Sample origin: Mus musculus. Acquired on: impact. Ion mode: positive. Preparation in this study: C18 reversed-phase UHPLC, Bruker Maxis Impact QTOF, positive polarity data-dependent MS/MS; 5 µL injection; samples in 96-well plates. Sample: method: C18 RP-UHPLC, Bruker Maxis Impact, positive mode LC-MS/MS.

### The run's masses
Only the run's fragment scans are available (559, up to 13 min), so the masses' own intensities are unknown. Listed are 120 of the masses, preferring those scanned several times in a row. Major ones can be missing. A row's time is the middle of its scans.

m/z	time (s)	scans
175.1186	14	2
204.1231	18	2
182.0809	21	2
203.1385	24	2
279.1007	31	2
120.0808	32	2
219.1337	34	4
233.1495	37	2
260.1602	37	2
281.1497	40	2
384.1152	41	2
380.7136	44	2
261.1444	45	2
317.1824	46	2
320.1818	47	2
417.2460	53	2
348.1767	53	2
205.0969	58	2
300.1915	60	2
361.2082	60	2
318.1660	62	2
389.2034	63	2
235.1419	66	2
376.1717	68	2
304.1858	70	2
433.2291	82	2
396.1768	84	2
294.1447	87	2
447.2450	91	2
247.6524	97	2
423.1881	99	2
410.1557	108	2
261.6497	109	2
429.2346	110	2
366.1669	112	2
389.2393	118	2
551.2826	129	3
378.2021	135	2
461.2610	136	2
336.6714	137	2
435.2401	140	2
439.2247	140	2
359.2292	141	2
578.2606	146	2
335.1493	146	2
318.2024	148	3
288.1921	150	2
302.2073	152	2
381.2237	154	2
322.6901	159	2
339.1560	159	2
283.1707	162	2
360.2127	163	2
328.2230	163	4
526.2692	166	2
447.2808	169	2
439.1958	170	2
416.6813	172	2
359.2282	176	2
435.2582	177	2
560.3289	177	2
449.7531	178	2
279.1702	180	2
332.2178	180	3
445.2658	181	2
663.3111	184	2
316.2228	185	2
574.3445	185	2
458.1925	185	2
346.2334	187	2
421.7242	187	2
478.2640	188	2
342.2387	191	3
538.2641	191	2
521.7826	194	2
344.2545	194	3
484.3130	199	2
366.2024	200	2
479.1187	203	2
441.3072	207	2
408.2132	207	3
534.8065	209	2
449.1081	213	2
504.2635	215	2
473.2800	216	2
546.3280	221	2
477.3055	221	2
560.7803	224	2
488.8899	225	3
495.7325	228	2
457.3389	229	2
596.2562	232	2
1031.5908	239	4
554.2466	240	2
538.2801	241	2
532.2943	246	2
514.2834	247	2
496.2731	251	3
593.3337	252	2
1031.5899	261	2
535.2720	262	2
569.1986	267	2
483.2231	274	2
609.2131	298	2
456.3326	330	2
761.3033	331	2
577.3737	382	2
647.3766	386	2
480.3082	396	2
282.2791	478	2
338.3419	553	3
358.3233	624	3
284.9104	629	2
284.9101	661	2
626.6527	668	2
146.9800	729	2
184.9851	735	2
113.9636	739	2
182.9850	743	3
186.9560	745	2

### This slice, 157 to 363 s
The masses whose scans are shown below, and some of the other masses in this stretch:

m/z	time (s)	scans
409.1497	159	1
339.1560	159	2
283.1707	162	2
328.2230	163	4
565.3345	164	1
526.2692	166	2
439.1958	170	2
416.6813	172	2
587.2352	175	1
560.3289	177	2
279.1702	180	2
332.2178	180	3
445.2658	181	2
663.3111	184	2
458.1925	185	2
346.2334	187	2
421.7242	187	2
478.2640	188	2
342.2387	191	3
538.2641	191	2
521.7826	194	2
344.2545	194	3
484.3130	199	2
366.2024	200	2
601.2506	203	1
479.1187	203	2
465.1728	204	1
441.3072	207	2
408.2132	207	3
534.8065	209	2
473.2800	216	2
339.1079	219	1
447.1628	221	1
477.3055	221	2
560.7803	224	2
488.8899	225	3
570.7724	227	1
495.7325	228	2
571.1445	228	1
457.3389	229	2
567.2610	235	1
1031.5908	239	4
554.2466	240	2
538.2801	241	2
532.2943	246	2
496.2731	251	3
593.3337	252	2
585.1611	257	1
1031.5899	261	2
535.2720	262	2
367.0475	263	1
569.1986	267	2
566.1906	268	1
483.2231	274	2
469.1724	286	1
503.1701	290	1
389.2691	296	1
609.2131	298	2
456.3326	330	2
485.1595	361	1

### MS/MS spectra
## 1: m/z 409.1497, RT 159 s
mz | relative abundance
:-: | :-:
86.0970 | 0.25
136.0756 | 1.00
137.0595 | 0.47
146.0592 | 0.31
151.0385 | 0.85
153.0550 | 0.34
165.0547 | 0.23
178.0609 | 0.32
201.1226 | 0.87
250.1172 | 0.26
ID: Fragments with one fitting formula: 153.0550 C8H9O3+, 136.0756 C8H10NO+, 86.0970 C5H12N+. Often a marker: 136.0756 (tyrosine immonium), 86.0970 (leucine or isoleucine immonium); isomers are possible.

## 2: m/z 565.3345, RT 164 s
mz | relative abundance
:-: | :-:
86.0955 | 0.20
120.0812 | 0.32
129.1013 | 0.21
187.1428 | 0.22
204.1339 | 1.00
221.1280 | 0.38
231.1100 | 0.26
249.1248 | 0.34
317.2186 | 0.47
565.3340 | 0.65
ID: C27H45N6O7+; most likely C27H44N6O7 as [M+H]+. No structure assigned.
Structure candidates for C27H44N6O7 [M+H]+, most likely first:
- 13% CC(C)CC(NC(=O)C(NC(=O)C(N)Cc1ccccc1)C(C)O)C(=O)NCC(=O)NC(CCCCN)C(=O)O (in silico)
- 6% CCC(C)C(NC(=O)C(NC(=O)C(N)Cc1ccccc1)C(C)O)C(=O)NCC(=O)NC(CCCCN)C(=O)O (in silico)
- 81% not listed
Peak assignments:
- 565.3340 precursor
- 317.2186 C14H29N4O4+
- 249.1248 C16H15N3+•
- 221.1280 C12H17N2O2+
- 204.1339 C8H18N3O3+
- 86.0955 C5H12N+

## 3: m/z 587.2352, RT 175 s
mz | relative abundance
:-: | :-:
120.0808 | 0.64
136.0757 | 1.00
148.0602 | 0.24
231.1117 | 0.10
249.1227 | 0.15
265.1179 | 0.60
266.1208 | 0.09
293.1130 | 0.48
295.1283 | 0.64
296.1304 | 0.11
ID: C28H35N4O10+; most likely C28H34N4O10 as [M+H]+. No structure assigned.
Structure candidates for C28H34N4O10 [M+H]+, most likely first:
- 21% NC(Cc1ccc(O)cc1)C(=O)NC(CCC(=O)O)C(=O)NC(Cc1ccccc1)C(=O)NC(CCC(=O)O)C(=O)O (in silico)
- 79% not listed
Peak assignments:
- 295.1283 C14H19N2O5+
- 293.1130 C14H17N2O5+
- 265.1179 C13H17N2O4+
- 249.1227 C13H17N2O3+
- 231.1117 C13H15N2O2+
- 148.0602 C5H10NO4+
- 136.0757 C8H10NO+

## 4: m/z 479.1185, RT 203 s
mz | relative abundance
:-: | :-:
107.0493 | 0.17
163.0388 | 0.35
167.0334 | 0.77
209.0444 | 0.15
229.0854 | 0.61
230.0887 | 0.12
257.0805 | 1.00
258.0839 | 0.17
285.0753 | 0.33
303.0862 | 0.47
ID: Ion formula C22H23O12+; adduct and structure open.
Peak assignments:
- 303.0862 C16H15O6+
- 285.0753 C16H13O5+
- 257.0805 C15H13O4+
- 229.0854 C14H13O3+
- 209.0444 C10H9O5+
- 167.0334 C8H7O4+
- 163.0388 C9H7O3+
- 107.0493 C7H7O+

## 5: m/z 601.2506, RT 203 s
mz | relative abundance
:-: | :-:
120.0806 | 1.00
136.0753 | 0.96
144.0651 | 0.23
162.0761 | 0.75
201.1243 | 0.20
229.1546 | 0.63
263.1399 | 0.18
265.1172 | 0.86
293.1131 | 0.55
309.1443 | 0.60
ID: Fragments with one fitting formula: 162.0761 C6H12NO4+, 144.0651 C6H10NO3+, 136.0753 C8H10NO+. Often a marker: 136.0753 (tyrosine immonium); isomers are possible.

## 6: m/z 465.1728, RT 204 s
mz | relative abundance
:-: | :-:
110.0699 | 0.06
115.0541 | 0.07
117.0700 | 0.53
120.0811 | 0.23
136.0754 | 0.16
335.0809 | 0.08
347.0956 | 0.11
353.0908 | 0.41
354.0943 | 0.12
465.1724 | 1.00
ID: Fragments with one fitting formula: 136.0754 C8H10NO+, 117.0700 C9H9+, 115.0541 C9H7+. Often a marker: 136.0754 (tyrosine immonium); isomers are possible.

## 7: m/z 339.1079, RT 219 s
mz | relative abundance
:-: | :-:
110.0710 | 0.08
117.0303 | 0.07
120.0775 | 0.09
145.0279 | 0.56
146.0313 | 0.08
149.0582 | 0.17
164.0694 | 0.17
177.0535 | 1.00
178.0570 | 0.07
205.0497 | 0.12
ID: Ion formula probably C16H19O8+. This spectrum alone may not be enough to confirm it.
Peak assignments:
- 205.0497 C11H9O4+
- 177.0535 C10H9O3+
- 145.0279 C9H5O2+

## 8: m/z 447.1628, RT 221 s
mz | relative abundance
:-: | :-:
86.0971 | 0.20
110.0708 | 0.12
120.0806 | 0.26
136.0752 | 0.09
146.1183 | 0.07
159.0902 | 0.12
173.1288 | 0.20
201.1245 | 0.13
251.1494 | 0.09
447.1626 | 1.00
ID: Fragments with one fitting formula: 173.1288 C8H17N2O2+, 110.0708 C5H8N3+. Often a marker: 110.0708 (histidine immonium); isomers are possible.

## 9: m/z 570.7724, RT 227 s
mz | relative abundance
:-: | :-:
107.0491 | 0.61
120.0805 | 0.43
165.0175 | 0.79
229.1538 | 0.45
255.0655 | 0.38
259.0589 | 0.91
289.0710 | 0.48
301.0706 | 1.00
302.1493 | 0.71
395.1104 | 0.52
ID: Fragments with one fitting formula: 107.0491 C7H7O+.

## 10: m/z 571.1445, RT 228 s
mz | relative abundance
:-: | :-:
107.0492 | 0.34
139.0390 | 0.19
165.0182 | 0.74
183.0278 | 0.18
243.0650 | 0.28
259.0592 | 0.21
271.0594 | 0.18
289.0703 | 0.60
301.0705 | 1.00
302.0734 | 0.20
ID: C28H27O13+; most likely C28H26O13 as [M+H]+. No structure assigned.
Peak assignments:
- 301.0705 C16H13O6+
- 289.0703 C15H13O6+
- 271.0594 C15H11O5+
- 259.0592 C14H11O5+
- 243.0650 C14H11O4+
- 183.0278 C8H7O5+
- 165.0182 C8H5O4+
- 139.0390 C7H7O3+
- 107.0492 C7H7O+

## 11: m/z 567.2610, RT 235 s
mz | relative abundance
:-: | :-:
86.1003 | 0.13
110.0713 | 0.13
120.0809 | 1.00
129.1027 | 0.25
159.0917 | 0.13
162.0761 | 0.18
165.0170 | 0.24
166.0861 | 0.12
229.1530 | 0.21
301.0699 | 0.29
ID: Fragments with one fitting formula: 162.0761 C6H12NO4+, 159.0917 C10H11N2+, 110.0713 C5H8N3+.

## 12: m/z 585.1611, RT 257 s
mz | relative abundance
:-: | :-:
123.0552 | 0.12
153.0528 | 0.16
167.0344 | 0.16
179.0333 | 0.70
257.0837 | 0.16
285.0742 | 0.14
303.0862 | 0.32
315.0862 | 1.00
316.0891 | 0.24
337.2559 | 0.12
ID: Fragments with one fitting formula: 123.0552 C6H7N2O+.

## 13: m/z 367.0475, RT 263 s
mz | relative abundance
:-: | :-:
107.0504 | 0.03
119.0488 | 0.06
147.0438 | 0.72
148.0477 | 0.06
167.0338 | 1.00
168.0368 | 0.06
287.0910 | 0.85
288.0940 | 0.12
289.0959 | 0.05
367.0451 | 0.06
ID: C16H15O8S+; most likely C16H14O8S as [M+H]+. No structure assigned.
Peak assignments:
- 367.0451 precursor
- 287.0910 C16H15O5+
- 167.0338 C8H7O4+
- 147.0438 C9H7O2+
- 119.0488 C8H7O+

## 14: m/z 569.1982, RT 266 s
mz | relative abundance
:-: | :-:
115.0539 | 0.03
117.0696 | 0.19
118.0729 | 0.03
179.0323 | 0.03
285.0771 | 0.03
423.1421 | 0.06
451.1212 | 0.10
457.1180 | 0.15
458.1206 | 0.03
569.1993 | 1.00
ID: C28H34NaO11+; most likely C28H34O11 as [M+Na]+. No structure assigned.
Peak assignments:
- 569.1993 precursor
- 423.1421 C22H24NaO7+
- 117.0696 C9H9+
- 115.0539 C9H7+

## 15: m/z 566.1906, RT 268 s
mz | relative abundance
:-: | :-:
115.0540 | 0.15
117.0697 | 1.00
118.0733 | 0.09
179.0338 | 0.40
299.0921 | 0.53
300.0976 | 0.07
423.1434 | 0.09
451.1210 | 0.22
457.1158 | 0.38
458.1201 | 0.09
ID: Fragments with one fitting formula: 117.0697 C9H9+, 115.0540 C9H7+.

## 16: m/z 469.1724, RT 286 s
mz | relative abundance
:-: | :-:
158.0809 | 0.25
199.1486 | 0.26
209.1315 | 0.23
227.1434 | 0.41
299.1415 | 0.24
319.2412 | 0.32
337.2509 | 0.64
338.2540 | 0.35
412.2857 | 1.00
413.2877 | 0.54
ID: Fragments with one fitting formula: 158.0809 C7H12NO3+.

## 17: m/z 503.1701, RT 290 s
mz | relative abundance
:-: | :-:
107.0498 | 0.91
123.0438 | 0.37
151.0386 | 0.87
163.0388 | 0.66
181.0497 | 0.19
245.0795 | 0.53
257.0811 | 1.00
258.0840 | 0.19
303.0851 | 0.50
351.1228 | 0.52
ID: C29H27O8+; most likely C29H26O8 as [M+H]+. No structure assigned.
Peak assignments:
- 351.1228 C21H19O5+
- 303.0851 C16H15O6+
- 257.0811 C15H13O4+
- 181.0497 C9H9O4+
- 163.0388 C9H7O3+
- 151.0386 C8H7O3+
- 123.0438 C7H7O2+
- 107.0498 C7H7O+

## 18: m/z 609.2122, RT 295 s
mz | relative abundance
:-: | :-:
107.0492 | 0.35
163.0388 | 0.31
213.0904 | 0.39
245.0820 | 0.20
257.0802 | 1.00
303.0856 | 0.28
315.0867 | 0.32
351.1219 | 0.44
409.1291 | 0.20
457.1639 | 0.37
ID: C36H33O9+; most likely C36H32O9 as [M+H]+. No structure assigned.
Peak assignments:
- 457.1639 C28H25O6+
- 409.1291 C23H21O7+
- 351.1219 C21H19O5+
- 315.0867 C17H15O6+
- 303.0856 C16H15O6+
- 257.0802 C15H13O4+
- 213.0904 C14H13O2+
- 163.0388 C9H7O3+
- 107.0492 C7H7O+

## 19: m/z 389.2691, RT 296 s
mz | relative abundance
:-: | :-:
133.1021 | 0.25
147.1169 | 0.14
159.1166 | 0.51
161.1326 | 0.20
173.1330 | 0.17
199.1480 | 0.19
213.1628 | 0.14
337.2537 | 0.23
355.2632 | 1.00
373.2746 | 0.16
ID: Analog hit: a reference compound | CC(CCC(=O)O)C1CCC2C3C(O)CC4CC(=O)CCC4(C)C3CCC12C | [M+H]+ | delta -2.0157 | -H2. So [M+H]+ of C24H36O4. Probably two fewer hydrogens (one more ring or double bond); the site is not known.
Peak assignments:
- 213.1628 C16H21+
- 199.1480 C15H19+
- 173.1330 C13H17+
- 161.1326 C12H17+
- 159.1166 C12H15+
- 147.1169 C11H15+

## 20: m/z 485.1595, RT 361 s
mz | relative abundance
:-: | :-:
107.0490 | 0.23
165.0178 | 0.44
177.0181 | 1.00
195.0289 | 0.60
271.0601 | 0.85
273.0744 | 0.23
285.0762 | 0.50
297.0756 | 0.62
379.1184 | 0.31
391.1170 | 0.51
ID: C29H25O7+; most likely C29H24O7 as [M+H]+. No structure assigned.
Peak assignments:
- 391.1170 C23H19O6+
- 379.1184 C22H19O6+
- 297.0756 C17H13O5+
- 285.0762 C16H13O5+
- 273.0744 C15H13O5+
- 271.0601 C15H11O5+
- 195.0289 C9H7O5+
- 177.0181 C9H5O4+
- 165.0178 C8H5O4+
- 107.0490 C7H7O+

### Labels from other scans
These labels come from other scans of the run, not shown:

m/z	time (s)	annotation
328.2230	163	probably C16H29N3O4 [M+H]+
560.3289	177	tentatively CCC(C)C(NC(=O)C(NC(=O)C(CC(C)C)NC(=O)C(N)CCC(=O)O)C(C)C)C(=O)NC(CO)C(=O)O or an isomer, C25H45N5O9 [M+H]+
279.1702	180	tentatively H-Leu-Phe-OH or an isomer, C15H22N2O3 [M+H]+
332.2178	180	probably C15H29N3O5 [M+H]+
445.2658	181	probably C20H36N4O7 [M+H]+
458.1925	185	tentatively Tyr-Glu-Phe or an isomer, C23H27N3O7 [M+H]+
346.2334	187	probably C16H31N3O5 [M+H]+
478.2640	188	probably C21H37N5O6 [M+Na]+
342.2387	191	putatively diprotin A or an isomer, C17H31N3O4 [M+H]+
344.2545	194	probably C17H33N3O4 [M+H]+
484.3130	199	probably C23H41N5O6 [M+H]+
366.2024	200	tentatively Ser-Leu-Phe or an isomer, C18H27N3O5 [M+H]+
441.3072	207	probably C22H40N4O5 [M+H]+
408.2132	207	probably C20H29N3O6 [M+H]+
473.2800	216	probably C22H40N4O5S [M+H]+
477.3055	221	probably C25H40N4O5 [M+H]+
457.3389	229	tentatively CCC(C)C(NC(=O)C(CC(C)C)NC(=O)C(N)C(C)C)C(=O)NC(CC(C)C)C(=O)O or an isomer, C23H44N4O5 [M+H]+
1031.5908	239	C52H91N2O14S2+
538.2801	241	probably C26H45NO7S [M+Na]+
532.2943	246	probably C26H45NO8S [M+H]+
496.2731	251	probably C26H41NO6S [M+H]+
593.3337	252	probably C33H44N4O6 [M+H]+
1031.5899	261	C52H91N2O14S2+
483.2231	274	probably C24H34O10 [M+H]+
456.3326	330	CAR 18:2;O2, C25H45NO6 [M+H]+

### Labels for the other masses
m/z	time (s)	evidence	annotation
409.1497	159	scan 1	unknown
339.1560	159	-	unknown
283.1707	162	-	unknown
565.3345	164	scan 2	probably C27H44N6O7 [M+H]+
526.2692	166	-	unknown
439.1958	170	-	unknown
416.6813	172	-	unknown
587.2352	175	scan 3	probably C28H34N4O10 [M+H]+
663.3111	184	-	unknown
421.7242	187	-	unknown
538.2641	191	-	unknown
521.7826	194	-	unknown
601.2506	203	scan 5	unknown
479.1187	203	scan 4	C22H23O12+
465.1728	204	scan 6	unknown
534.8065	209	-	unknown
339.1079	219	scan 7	tentatively C16H19O8+
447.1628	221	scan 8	unknown
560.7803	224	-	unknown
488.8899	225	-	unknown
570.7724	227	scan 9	unknown
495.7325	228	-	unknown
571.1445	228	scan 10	probably C28H26O13 [M+H]+
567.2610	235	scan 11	unknown
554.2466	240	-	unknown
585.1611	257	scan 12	unknown
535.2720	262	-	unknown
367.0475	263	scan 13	probably C16H14O8S [M+H]+
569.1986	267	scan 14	probably C28H34O11 [M+Na]+
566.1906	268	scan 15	unknown
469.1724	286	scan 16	unknown
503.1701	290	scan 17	probably C29H26O8 [M+H]+
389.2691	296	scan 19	probably C24H36O4 [M+H]+
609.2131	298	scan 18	probably C36H32O9 [M+H]+
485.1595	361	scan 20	probably C29H24O7 [M+H]+